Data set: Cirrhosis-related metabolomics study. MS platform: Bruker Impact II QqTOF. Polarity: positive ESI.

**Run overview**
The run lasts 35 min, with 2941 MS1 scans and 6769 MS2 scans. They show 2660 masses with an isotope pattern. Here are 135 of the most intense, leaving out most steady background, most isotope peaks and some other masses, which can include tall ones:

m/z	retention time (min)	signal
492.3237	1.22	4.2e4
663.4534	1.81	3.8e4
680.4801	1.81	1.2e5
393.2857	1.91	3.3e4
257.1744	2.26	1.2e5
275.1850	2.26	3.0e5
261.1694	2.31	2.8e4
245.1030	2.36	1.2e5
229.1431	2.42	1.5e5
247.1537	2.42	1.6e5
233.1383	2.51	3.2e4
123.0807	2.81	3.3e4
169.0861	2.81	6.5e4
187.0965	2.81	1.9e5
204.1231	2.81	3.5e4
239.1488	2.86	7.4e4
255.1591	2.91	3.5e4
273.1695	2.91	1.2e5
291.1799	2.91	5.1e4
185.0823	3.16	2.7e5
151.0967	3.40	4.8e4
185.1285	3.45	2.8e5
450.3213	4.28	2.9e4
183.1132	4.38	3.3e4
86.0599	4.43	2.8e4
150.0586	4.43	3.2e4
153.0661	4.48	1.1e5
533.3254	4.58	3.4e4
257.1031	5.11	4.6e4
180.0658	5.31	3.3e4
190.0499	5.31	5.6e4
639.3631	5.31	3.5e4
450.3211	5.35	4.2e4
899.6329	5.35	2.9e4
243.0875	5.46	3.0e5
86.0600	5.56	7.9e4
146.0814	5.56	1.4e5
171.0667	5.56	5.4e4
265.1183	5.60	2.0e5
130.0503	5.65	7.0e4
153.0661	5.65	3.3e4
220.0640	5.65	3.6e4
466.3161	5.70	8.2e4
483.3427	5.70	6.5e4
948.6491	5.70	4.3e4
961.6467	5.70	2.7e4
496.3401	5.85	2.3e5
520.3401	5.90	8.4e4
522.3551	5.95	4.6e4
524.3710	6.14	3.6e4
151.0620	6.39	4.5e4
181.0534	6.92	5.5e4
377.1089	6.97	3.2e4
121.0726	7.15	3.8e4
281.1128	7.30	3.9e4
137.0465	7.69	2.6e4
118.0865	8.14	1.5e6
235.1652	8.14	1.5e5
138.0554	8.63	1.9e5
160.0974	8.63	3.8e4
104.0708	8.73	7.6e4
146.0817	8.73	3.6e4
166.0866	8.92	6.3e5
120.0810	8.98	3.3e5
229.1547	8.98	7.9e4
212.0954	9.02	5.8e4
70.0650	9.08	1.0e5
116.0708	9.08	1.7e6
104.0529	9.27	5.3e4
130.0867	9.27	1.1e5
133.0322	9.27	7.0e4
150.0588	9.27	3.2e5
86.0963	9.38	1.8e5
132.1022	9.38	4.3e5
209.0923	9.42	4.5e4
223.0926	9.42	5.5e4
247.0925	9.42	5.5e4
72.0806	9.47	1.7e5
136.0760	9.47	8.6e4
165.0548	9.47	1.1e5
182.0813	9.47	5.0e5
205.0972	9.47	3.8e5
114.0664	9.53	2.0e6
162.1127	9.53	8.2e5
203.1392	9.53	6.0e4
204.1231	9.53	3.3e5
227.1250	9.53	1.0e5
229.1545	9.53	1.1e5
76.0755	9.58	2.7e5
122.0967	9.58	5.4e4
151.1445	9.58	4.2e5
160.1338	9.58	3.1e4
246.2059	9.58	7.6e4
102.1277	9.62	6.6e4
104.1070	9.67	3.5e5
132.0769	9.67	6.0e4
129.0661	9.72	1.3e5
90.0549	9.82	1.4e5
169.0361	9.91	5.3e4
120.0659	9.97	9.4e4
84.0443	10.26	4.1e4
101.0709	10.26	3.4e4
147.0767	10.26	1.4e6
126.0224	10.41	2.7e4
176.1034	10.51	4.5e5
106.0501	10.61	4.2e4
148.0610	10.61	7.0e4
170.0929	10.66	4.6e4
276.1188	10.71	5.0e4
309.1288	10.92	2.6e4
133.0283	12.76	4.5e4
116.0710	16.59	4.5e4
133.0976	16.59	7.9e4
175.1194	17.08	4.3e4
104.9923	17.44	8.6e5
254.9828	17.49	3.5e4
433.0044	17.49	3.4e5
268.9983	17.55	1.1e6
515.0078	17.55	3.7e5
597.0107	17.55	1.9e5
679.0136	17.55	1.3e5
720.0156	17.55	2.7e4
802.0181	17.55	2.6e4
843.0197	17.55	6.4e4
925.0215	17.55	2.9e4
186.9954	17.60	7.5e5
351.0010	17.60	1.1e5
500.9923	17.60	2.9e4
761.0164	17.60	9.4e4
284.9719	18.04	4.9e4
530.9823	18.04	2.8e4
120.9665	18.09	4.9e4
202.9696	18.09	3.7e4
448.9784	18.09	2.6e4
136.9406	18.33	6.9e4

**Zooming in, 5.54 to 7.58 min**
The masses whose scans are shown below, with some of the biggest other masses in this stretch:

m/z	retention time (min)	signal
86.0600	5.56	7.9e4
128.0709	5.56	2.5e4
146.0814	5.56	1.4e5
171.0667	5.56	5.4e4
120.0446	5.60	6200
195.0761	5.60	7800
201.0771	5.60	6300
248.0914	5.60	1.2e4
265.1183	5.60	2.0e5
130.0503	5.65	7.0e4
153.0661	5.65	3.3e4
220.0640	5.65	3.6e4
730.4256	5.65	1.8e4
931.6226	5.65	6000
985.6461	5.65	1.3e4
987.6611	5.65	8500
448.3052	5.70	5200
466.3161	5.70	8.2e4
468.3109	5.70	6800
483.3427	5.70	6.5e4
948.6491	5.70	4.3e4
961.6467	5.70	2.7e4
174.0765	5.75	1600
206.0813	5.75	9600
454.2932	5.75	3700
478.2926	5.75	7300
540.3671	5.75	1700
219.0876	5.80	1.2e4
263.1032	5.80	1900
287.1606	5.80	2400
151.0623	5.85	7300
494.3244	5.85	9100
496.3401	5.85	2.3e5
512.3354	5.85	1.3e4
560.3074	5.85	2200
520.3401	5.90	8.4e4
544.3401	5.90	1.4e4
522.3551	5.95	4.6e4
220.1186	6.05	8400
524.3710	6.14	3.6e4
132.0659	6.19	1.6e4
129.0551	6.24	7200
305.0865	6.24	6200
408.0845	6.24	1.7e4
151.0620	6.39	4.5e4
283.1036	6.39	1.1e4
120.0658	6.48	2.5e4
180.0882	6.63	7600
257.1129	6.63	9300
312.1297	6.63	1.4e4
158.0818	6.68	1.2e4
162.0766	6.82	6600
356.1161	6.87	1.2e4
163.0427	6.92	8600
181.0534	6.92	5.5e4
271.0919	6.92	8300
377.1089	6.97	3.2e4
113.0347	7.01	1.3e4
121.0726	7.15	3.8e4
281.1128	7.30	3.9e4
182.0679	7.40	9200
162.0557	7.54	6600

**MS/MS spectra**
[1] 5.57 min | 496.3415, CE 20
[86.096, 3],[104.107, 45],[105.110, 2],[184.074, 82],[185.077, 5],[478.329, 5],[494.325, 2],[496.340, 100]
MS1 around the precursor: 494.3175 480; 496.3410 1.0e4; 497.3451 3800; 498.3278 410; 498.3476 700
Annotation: lysophosphatidylcholine; LPC 16:0; C24H50NO7P; [M+H]+.
Annotated peaks:
m/z 496.340 C24H51NO7P+ precursor
m/z 478.329 C24H49NO6P+ loss of H2O
m/z 184.074 C5H15NO4P+
m/z 104.107 C5H14NO+

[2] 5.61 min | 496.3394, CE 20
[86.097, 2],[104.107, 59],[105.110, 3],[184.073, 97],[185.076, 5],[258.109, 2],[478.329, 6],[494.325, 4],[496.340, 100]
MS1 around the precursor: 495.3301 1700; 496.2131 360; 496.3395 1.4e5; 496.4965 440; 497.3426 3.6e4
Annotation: Level 3: LPC 16:0 | C24H50NO7P | [M+H]+. The spectrum gives chain length, not branching or attachment site.
Annotated peaks:
m/z 496.340 C24H51NO7P+ precursor
m/z 478.329 C24H49NO6P+ loss of H2O
m/z 184.073 C5H15NO4P+
m/z 104.107 C5H14NO+

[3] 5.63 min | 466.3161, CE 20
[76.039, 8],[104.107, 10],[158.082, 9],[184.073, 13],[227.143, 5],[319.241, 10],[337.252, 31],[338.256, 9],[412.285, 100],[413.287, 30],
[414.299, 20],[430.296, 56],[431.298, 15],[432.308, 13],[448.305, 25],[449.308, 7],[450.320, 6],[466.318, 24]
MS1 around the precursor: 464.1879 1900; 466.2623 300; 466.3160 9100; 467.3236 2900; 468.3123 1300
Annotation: C26H43NO6, [M+H]+: glycocholic acid or an isomer (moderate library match). CC(CCC(=O)NCC(=O)O)C1CCC2C3C(O)CC4CC(O)CCC4(C)C3CC(O)C12C.
Annotated peaks:
m/z 466.318 C26H44NO6+ precursor
m/z 448.305 C26H42NO5+ loss of H2O
m/z 430.296 C26H40NO4+ loss of 2 H2O
m/z 412.285 C26H38NO3+ loss of 3 H2O
m/z 337.252 C24H33O+
m/z 319.241 C24H31+
m/z 227.143 C16H19O+
m/z 158.082 C7H12NO3+

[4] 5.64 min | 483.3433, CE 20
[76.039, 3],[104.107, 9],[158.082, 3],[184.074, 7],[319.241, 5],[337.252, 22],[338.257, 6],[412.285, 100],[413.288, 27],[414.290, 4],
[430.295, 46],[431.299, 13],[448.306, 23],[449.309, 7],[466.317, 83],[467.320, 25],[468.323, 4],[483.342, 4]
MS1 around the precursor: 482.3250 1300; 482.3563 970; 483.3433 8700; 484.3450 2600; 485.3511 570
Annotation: Comes out with scan 3, and together they fit one molecule, C26H43NO6, as [M+H]+ there and [M+NH4]+ here. The ion is then C26H47N2O6+.
Annotated peaks:
m/z 483.342 C26H47N2O6+ precursor
m/z 466.317 C26H44NO6+ loss of NH3
m/z 448.306 C26H42NO5+ loss of H2O + NH3
m/z 430.295 C26H40NO4+ loss of 2 H2O + NH3
m/z 412.285 C26H38NO3+
m/z 104.107 C5H14NO+

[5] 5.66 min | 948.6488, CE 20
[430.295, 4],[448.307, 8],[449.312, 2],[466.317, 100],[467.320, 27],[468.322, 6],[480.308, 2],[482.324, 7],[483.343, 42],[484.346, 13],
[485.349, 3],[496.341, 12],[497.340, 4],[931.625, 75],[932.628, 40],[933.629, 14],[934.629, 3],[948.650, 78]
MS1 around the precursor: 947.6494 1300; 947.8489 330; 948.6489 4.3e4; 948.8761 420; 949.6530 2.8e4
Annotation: Appears at about the same time as scan 3, and the two masses fit one molecule, C26H43NO6, as [M+H]+ there and [2M+NH4]+ here. [2M+NH4]+ of C26H43NO6; probably glycocholic acid, CC(CCC(=O)NCC(=O)O)C1CCC2C3C(O)CC4CC(O)CCC4(C)C3CC(O)C12C or a near isomer. (p = 0.85). Likely class: Steroids and steroid derivatives. This ion alone may not settle the call.
Annotated peaks:
m/z 948.650 C52H90N3O12+ precursor
m/z 932.628 C51H86N3O12+ loss of CH4
m/z 931.625 C52H87N2O12+ loss of NH3

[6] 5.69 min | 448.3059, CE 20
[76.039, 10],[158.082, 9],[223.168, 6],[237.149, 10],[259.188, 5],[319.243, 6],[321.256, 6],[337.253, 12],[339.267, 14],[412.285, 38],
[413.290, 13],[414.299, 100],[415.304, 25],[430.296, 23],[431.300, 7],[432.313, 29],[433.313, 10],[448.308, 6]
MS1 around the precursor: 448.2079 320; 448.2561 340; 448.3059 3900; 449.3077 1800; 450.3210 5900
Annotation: Elutes with scan 5, and together they fit one molecule, C26H43NO6, as [2M+NH4]+ there and [M+H-H2O]+ here. That would make the ion C26H42NO5+.

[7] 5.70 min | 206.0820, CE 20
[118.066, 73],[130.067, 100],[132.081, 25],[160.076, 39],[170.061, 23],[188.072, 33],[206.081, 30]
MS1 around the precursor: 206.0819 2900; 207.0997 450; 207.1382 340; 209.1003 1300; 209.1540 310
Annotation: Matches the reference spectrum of Indolelactic acid. Formula C11H11NO3, ion [M+H]+, structure O=C(O)C(O)Cc1c[nH]c2ccccc12.
Annotated peaks:
m/z 206.081 C11H12NO3+ precursor
m/z 188.072 C11H10NO2+ loss of H2O
m/z 170.061 C11H8NO+ loss of 2 H2O
m/z 160.076 C10H10NO+ loss of CH2O2
m/z 132.081 C9H10N+ loss of C2H2O3
m/z 130.067 C9H8N+ indolylmethyl (quinolinium)
m/z 118.066 C8H8N+ loss of C3H4O3

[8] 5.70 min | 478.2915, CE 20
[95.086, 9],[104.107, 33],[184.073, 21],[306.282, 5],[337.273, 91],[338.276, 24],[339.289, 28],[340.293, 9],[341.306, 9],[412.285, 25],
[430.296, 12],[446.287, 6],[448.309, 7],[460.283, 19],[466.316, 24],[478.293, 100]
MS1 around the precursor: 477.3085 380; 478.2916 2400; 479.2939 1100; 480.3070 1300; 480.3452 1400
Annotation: Ion formula C23H45NO7P+; adduct and structure open. (p = 0.93).
Annotated peaks:
m/z 478.293 C23H45NO7P+ precursor
m/z 460.283 C23H43NO6P+ loss of H2O
m/z 412.285 C19H43NO6P+ loss of C4H2O
m/z 341.306 C21H41O3+
m/z 339.289 C21H39O3+
m/z 337.273 C21H37O3+
m/z 306.282 C20H36NO+
m/z 184.073 C5H15NO4P+
m/z 104.107 C5H14NO+
m/z 95.086 C7H11+

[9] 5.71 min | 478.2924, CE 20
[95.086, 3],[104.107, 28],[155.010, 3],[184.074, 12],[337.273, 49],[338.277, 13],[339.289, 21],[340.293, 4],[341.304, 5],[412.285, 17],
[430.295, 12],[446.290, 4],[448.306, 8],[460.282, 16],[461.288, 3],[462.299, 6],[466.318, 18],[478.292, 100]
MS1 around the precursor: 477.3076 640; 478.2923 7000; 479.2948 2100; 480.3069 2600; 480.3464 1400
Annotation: Best ion formula, uncertain: C23H45NO7P+. (p = 0.82).
Annotated peaks:
m/z 478.292 C23H45NO7P+ precursor
m/z 460.282 C23H43NO6P+ loss of H2O
m/z 412.285 C19H43NO6P+ loss of C4H2O
m/z 341.304 C21H41O3+
m/z 339.289 C21H39O3+
m/z 337.273 C21H37O3+
m/z 184.074 C5H15NO4P+
m/z 155.010 C3H8O5P+
m/z 104.107 C5H14NO+
m/z 95.086 C7H11+

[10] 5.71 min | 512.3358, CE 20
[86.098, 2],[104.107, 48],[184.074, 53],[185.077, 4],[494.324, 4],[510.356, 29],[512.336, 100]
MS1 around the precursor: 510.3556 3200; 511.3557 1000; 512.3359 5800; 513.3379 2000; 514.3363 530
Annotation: A weak lead: LPC 16:0;O, C24H50NO8P, [M+H]+. (p = 0.84).
Annotated peaks:
m/z 512.336 C24H51NO8P+ precursor
m/z 494.324 C24H49NO7P+ loss of H2O
m/z 184.074 C5H15NO4P+
m/z 104.107 C5H14NO+
m/z 86.098 C5H12N+

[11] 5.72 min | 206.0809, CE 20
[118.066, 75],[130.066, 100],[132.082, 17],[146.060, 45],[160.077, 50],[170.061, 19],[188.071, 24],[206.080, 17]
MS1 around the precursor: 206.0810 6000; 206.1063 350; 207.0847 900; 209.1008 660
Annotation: C11H11NO3, seen as [M+H]+. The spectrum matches Indolelactic acid, c1ccc2c(CC(O)C(=O)O)c[nH]c2c1 (MSI level 2).
Annotated peaks:
m/z 206.080 C11H12NO3+ precursor
m/z 188.071 C11H10NO2+ loss of H2O
m/z 170.061 C11H8NO+ loss of 2 H2O
m/z 160.077 C10H10NO+ loss of CH2O2
m/z 146.060 C9H8NO+ loss of C2H4O2
m/z 132.082 C9H10N+ loss of C2H2O3
m/z 130.066 C9H8N+ indolylmethyl (quinolinium)
m/z 118.066 C8H8N+ loss of C3H4O3

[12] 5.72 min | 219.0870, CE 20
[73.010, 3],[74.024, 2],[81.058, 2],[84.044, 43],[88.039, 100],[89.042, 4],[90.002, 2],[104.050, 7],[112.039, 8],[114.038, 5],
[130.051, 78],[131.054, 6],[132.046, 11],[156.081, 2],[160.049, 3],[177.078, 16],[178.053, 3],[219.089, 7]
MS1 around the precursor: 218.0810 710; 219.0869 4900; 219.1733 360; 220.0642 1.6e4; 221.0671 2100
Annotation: Formula candidates: C10H11N4O2+ 0.70. If right, neutral C10H10N4O2, [M+H]+. If C10H11N4O2+: fragment formulas: 177.078 C8H9N4O+, 132.046 C8H6NO+, 112.039 C5H6NO2+, 104.050 C7H6N+, 88.039 C3H6NO2+, 84.044 C4H6NO+. Precursor loses C2H2O to 177.078.

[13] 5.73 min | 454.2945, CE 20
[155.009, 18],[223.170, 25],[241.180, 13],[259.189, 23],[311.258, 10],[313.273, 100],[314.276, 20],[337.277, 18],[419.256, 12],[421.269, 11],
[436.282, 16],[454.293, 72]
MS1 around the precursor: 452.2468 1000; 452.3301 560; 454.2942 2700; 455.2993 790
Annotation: LPE 16:0, C21H44NO7P, [M+H]+; lysophosphatidylethanolamine by its class-specific fragments. The spectrum gives chain length, not branching or attachment site.
Annotated peaks:
m/z 454.293 C21H45NO7P+ precursor
m/z 436.282 C21H43NO6P+ loss of H2O
m/z 419.256 C21H40O6P+ loss of H2O + NH3
m/z 313.273 C19H37O3+
m/z 311.258 C19H35O3+
m/z 259.189 C14H27O4+
m/z 241.180 C14H25O3+
m/z 223.170 C14H23O2+
m/z 155.009 C3H8O5P+

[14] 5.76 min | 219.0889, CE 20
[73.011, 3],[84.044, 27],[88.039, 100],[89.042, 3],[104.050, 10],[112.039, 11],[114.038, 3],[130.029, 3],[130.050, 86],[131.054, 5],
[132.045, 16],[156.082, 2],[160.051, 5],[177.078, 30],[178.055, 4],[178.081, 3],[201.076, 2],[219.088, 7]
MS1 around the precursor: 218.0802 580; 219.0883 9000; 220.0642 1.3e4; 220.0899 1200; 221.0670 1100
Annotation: Formula candidates: C10H11N4O2+ 0.69; C8H16N2O3P+ 0.29. If right, neutral C10H10N4O2, [M+H]+. If C10H11N4O2+: assigned ions: 177.078 C8H9N4O+, 160.051 C8H6N3O+, 132.045 C8H6NO+, 112.039 C5H6NO2+, 104.050 C7H6N+, 88.039 C3H6NO2+, 84.044 C4H6NO+. Precursor loses C2H2O to 177.078.

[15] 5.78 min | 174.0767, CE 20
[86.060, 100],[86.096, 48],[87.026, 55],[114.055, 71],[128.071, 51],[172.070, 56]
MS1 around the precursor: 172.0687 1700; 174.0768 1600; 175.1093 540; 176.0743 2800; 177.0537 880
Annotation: Likely formula C7H11NO4 ([M+H]+, ion C7H12NO4+). (p = 0.76).
Annotated peaks:
m/z 128.071 C6H10NO2+ loss of CH2O2
m/z 114.055 C5H8NO2+ loss of C2H4O2
m/z 86.096 C5H12N+ loss of C2O4
m/z 86.060 C4H8NO+ loss of C3H4O3
Chance of each structure:
2-amino-5-hydroxyheptanedioic acid, NC(CCC(O)CC(=O)O)C(=O)O as [M+H-H2O]+ (0.10)
Oxaceprol, CC(=O)N1CC(O)CC1C(=O)O as [M+H]+ (0.05)
5-carboxymethylproline, O=C(O)CC1CCC(C(=O)O)N1 as [M+H]+ (0.04)
2-acetamido-5-oxopentanoic acid, CC(=O)NC(CCC=O)C(=O)O as [M+H]+ (0.04)
other (0.77)

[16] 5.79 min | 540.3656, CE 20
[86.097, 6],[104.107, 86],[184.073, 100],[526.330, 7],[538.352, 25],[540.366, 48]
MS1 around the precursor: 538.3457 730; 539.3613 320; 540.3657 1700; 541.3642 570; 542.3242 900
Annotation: [M+H]+ of C26H54NO8P; a weak lead is CCCCCCCCCCCCCCCCCC(=O)OCC(COP(=O)([O-])OCC[N+](C)(C)C)OO or something close to it. A better scan would help confirm this. (p = 0.52).
Annotated peaks:
m/z 540.366 C26H55NO8P+ precursor
m/z 184.073 C5H15NO4P+
m/z 104.107 C5H14NO+
m/z 86.097 C5H12N+

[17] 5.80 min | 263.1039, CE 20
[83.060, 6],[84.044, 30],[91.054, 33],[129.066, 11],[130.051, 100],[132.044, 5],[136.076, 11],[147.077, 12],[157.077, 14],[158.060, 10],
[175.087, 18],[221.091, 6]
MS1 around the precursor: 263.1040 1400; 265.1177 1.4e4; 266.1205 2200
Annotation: Ion formula C13H15N2O4+; adduct and structure open. (p = 0.96). Likely class: Carboxylic acids and derivatives.
Annotated peaks:
m/z 221.091 C11H13N2O3+ loss of C2H2O
m/z 175.087 C10H11N2O+ loss of C3H4O3
m/z 158.060 C10H8NO+
m/z 157.077 C10H9N2+
m/z 147.077 C5H11N2O3+
m/z 136.076 C8H10NO+
m/z 132.044 C8H6NO+
m/z 130.051 C5H8NO3+
m/z 129.066 C5H9N2O2+
m/z 91.054 C7H7+
m/z 84.044 C4H6NO+
m/z 83.060 C4H7N2+

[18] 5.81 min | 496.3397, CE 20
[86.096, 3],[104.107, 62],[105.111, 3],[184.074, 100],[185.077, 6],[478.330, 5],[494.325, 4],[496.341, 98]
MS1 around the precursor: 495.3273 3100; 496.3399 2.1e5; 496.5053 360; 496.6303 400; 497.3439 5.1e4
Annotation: lysophosphatidylcholine; LPC 16:0; C24H50NO7P; [M+H]+.
Annotated peaks:
m/z 496.341 C24H51NO7P+ precursor
m/z 478.330 C24H49NO6P+ loss of H2O
m/z 184.074 C5H15NO4P+
m/z 104.107 C5H14NO+

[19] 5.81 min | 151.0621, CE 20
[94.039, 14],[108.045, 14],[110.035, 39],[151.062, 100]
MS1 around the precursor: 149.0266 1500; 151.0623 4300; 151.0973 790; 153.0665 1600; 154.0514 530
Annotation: Ion formula C6H7N4O+; adduct and structure open. (p = 0.92).
Annotated peaks:
m/z 151.062 C6H7N4O+ precursor
m/z 110.035 C4H4N3O+ loss of C2H3N
m/z 94.039 C4H4N3+ loss of C2H3NO

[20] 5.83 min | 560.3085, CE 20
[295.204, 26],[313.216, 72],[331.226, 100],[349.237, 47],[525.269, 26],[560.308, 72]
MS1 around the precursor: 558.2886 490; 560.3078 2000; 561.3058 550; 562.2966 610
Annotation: Likely formula C27H42O11 ([M+NH4]+, ion C27H46NO11+). A better scan would help confirm this. (p = 0.89).
Annotated peaks:
m/z 560.308 C27H46NO11+ precursor
m/z 525.269 C27H41O10+ loss of H2O + NH3
m/z 349.237 C21H33O4+
m/z 331.226 C21H31O3+
m/z 295.204 C21H27O+

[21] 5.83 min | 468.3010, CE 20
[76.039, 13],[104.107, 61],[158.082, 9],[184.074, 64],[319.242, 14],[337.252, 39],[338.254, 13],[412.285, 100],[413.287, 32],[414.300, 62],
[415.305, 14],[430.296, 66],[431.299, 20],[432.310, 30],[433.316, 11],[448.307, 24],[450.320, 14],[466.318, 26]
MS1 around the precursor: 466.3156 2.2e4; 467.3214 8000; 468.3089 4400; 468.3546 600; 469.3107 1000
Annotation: By mass alone: 104.107 C5H14NO+, 76.039 C2H6NO2+. Commonly read as 104.107 (choline), though other structures fit.

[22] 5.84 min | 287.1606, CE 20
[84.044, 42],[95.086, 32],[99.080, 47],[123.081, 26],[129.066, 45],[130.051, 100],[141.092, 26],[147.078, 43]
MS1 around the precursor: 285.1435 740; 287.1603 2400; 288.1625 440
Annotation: Likely formula C13H22N2O5 ([M+H]+, ion C13H23N2O5+). (p = 0.79). Likely class: Carboxylic acids and derivatives.
Annotated peaks:
m/z 147.078 C5H11N2O3+
m/z 141.092 C8H13O2+
m/z 130.051 C5H8NO3+
m/z 129.066 C5H9N2O2+
m/z 123.081 C8H11O+
m/z 99.080 C6H11O+
m/z 95.086 C7H11+
m/z 84.044 C4H6NO+

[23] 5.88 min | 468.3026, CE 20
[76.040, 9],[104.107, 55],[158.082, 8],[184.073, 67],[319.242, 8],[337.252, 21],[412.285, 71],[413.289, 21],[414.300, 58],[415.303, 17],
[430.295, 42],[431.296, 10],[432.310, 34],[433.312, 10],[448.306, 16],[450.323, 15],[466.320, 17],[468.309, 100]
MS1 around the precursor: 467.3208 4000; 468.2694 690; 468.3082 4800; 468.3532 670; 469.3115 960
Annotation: Ion formula C22H47NO7P+; adduct and structure open. (p = 1.00). Likely class: Glycerophospholipids.
Annotated peaks:
m/z 468.309 C22H47NO7P+ precursor
m/z 430.295 C19H45NO7P+ loss of C3H2
m/z 414.300 C19H45NO6P+ loss of C3H2O
m/z 412.285 C19H43NO6P+ loss of C3H4O
m/z 337.252 C17H38O4P+
m/z 319.242 C17H36O3P+
m/z 184.073 C5H15NO4P+
m/z 158.082 C7H12NO3+
m/z 104.107 C5H14NO+
m/z 76.040 C2H6NO2+

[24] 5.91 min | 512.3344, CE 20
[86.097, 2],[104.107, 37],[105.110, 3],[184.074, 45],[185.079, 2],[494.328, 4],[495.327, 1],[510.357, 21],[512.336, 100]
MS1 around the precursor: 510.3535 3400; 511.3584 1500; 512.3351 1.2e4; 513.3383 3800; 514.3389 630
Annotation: A weak lead: LPC 16:0;O, C24H50NO8P, [M+H]+. (p = 0.84).
Annotated peaks:
m/z 512.336 C24H51NO8P+ precursor
m/z 494.328 C24H49NO7P+ loss of H2O
m/z 184.074 C5H15NO4P+
m/z 104.107 C5H14NO+
m/z 86.097 C5H12N+

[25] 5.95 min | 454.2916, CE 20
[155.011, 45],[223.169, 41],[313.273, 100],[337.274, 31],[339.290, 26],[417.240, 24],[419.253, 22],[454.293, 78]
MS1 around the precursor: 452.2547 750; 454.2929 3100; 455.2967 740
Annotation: LPE 16:0, C21H44NO7P, [M+H]+; lysophosphatidylethanolamine by its class-specific fragments. The spectrum gives chain length, not branching or attachment site.
Annotated peaks:
m/z 454.293 C21H45NO7P+ precursor
m/z 419.253 C21H40O6P+ loss of H2O + NH3
m/z 313.273 C19H37O3+
m/z 223.169 C14H23O2+
m/z 155.011 C3H8O5P+

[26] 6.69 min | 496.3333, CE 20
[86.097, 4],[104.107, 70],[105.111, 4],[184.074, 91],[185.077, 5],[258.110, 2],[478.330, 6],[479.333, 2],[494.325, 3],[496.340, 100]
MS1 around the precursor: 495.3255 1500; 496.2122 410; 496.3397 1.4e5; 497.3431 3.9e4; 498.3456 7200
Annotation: Ion formula C24H51NO7P+; adduct and structure open. (p = 1.00).
Annotated peaks:
m/z 496.340 C24H51NO7P+ precursor
m/z 478.330 C24H49NO6P+ loss of H2O
m/z 184.074 C5H15NO4P+
m/z 104.107 C5H14NO+
m/z 86.097 C5H12N+

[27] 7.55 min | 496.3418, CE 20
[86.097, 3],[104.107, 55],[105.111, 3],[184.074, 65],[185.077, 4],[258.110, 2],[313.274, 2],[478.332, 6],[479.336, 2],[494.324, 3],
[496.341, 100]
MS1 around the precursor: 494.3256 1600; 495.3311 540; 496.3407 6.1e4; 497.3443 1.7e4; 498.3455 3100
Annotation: lysophosphatidylcholine; LPC 16:0; C24H50NO7P; [M+H]+.
Annotated peaks:
m/z 496.341 C24H51NO7P+ precursor
m/z 478.332 C24H49NO6P+ loss of H2O
m/z 184.074 C5H15NO4P+
m/z 104.107 C5H14NO+
m/z 86.097 C5H12N+

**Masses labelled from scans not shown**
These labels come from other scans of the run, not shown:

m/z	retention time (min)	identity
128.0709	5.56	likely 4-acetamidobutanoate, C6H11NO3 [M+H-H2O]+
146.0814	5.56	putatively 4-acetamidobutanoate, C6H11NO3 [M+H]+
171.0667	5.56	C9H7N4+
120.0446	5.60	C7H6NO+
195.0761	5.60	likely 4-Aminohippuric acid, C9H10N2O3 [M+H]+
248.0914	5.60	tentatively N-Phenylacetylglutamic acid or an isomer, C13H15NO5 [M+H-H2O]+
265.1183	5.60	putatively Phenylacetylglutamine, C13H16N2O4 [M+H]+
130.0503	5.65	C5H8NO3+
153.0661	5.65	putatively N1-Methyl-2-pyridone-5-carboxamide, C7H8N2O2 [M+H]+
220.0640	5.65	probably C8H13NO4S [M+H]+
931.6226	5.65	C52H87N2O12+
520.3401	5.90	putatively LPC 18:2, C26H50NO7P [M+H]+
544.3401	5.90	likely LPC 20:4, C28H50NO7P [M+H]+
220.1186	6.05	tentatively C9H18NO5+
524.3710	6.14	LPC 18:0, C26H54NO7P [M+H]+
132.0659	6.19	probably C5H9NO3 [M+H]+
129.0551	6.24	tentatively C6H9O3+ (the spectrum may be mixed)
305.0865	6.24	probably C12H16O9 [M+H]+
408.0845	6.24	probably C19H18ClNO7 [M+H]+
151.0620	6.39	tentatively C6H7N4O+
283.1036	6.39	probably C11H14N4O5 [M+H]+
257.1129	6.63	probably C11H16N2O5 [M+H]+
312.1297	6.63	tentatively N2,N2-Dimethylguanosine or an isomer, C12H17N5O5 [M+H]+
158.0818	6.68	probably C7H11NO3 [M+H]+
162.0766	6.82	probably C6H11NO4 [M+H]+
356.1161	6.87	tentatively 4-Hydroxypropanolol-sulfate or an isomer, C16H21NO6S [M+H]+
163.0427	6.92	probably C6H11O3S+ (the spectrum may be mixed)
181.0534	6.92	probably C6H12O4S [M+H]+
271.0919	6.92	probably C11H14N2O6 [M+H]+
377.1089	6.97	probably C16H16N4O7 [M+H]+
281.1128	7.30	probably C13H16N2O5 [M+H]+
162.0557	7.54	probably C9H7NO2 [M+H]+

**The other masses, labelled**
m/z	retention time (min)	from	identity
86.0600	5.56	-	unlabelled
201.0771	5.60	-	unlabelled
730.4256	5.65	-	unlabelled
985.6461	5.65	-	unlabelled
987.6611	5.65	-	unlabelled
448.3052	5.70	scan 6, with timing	probably [M+H-H2O]+ of the molecule that gives 948.6491 (likely glycocholic acid or an isomer)
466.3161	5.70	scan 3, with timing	probably [M+H]+ of the molecule that gives 948.6491 (likely glycocholic acid or an isomer)
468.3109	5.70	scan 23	C22H47NO7P+
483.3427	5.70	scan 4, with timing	probably [M+NH4]+ of the molecule that gives 948.6491 (likely glycocholic acid or an isomer)
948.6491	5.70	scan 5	likely glycocholic acid or an isomer, C26H43NO6 [2M+NH4]+
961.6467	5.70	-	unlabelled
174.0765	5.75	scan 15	probably C7H11NO4 [M+H]+
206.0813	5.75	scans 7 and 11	putatively Indolelactic acid, C11H11NO3 [M+H]+
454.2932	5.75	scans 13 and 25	LPE 16:0, C21H44NO7P [M+H]+
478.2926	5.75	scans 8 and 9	C23H45NO7P+
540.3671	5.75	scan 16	tentatively CCCCCCCCCCCCCCCCCC(=O)OCC(COP(=O)([O-])OCC[N+](C)(C)C)OO or an isomer, C26H54NO8P [M+H]+
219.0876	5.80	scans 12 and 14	unlabelled
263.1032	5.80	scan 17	C13H15N2O4+
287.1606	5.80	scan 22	probably C13H22N2O5 [M+H]+
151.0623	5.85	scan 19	C6H7N4O+
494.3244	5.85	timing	probably [M+H-H2O]+ of the molecule that gives 512.3354 (tentatively LPC 16:0;O)
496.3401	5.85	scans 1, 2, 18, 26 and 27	LPC 16:0, C24H50NO7P [M+H]+
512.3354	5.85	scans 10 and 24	tentatively LPC 16:0;O, C24H50NO8P [M+H]+
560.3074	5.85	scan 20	probably C27H42O11 [M+NH4]+
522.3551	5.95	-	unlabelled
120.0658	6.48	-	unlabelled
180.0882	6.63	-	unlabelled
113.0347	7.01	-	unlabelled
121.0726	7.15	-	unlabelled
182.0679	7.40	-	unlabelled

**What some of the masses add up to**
- At 5.70 min, 4 masses probably come from one molecule, likely glycocholic acid or an isomer (C26H43NO6): 948.6491 [2M+NH4]+, 466.3161 [M+H]+, 483.3427 [M+NH4]+ and 448.3052 [M+H-H2O]+.
- At 5.85 min, 2 masses probably come from one molecule, tentatively LPC 16:0;O (C24H50NO8P): 512.3354 [M+H]+ and 494.3244 [M+H-H2O]+.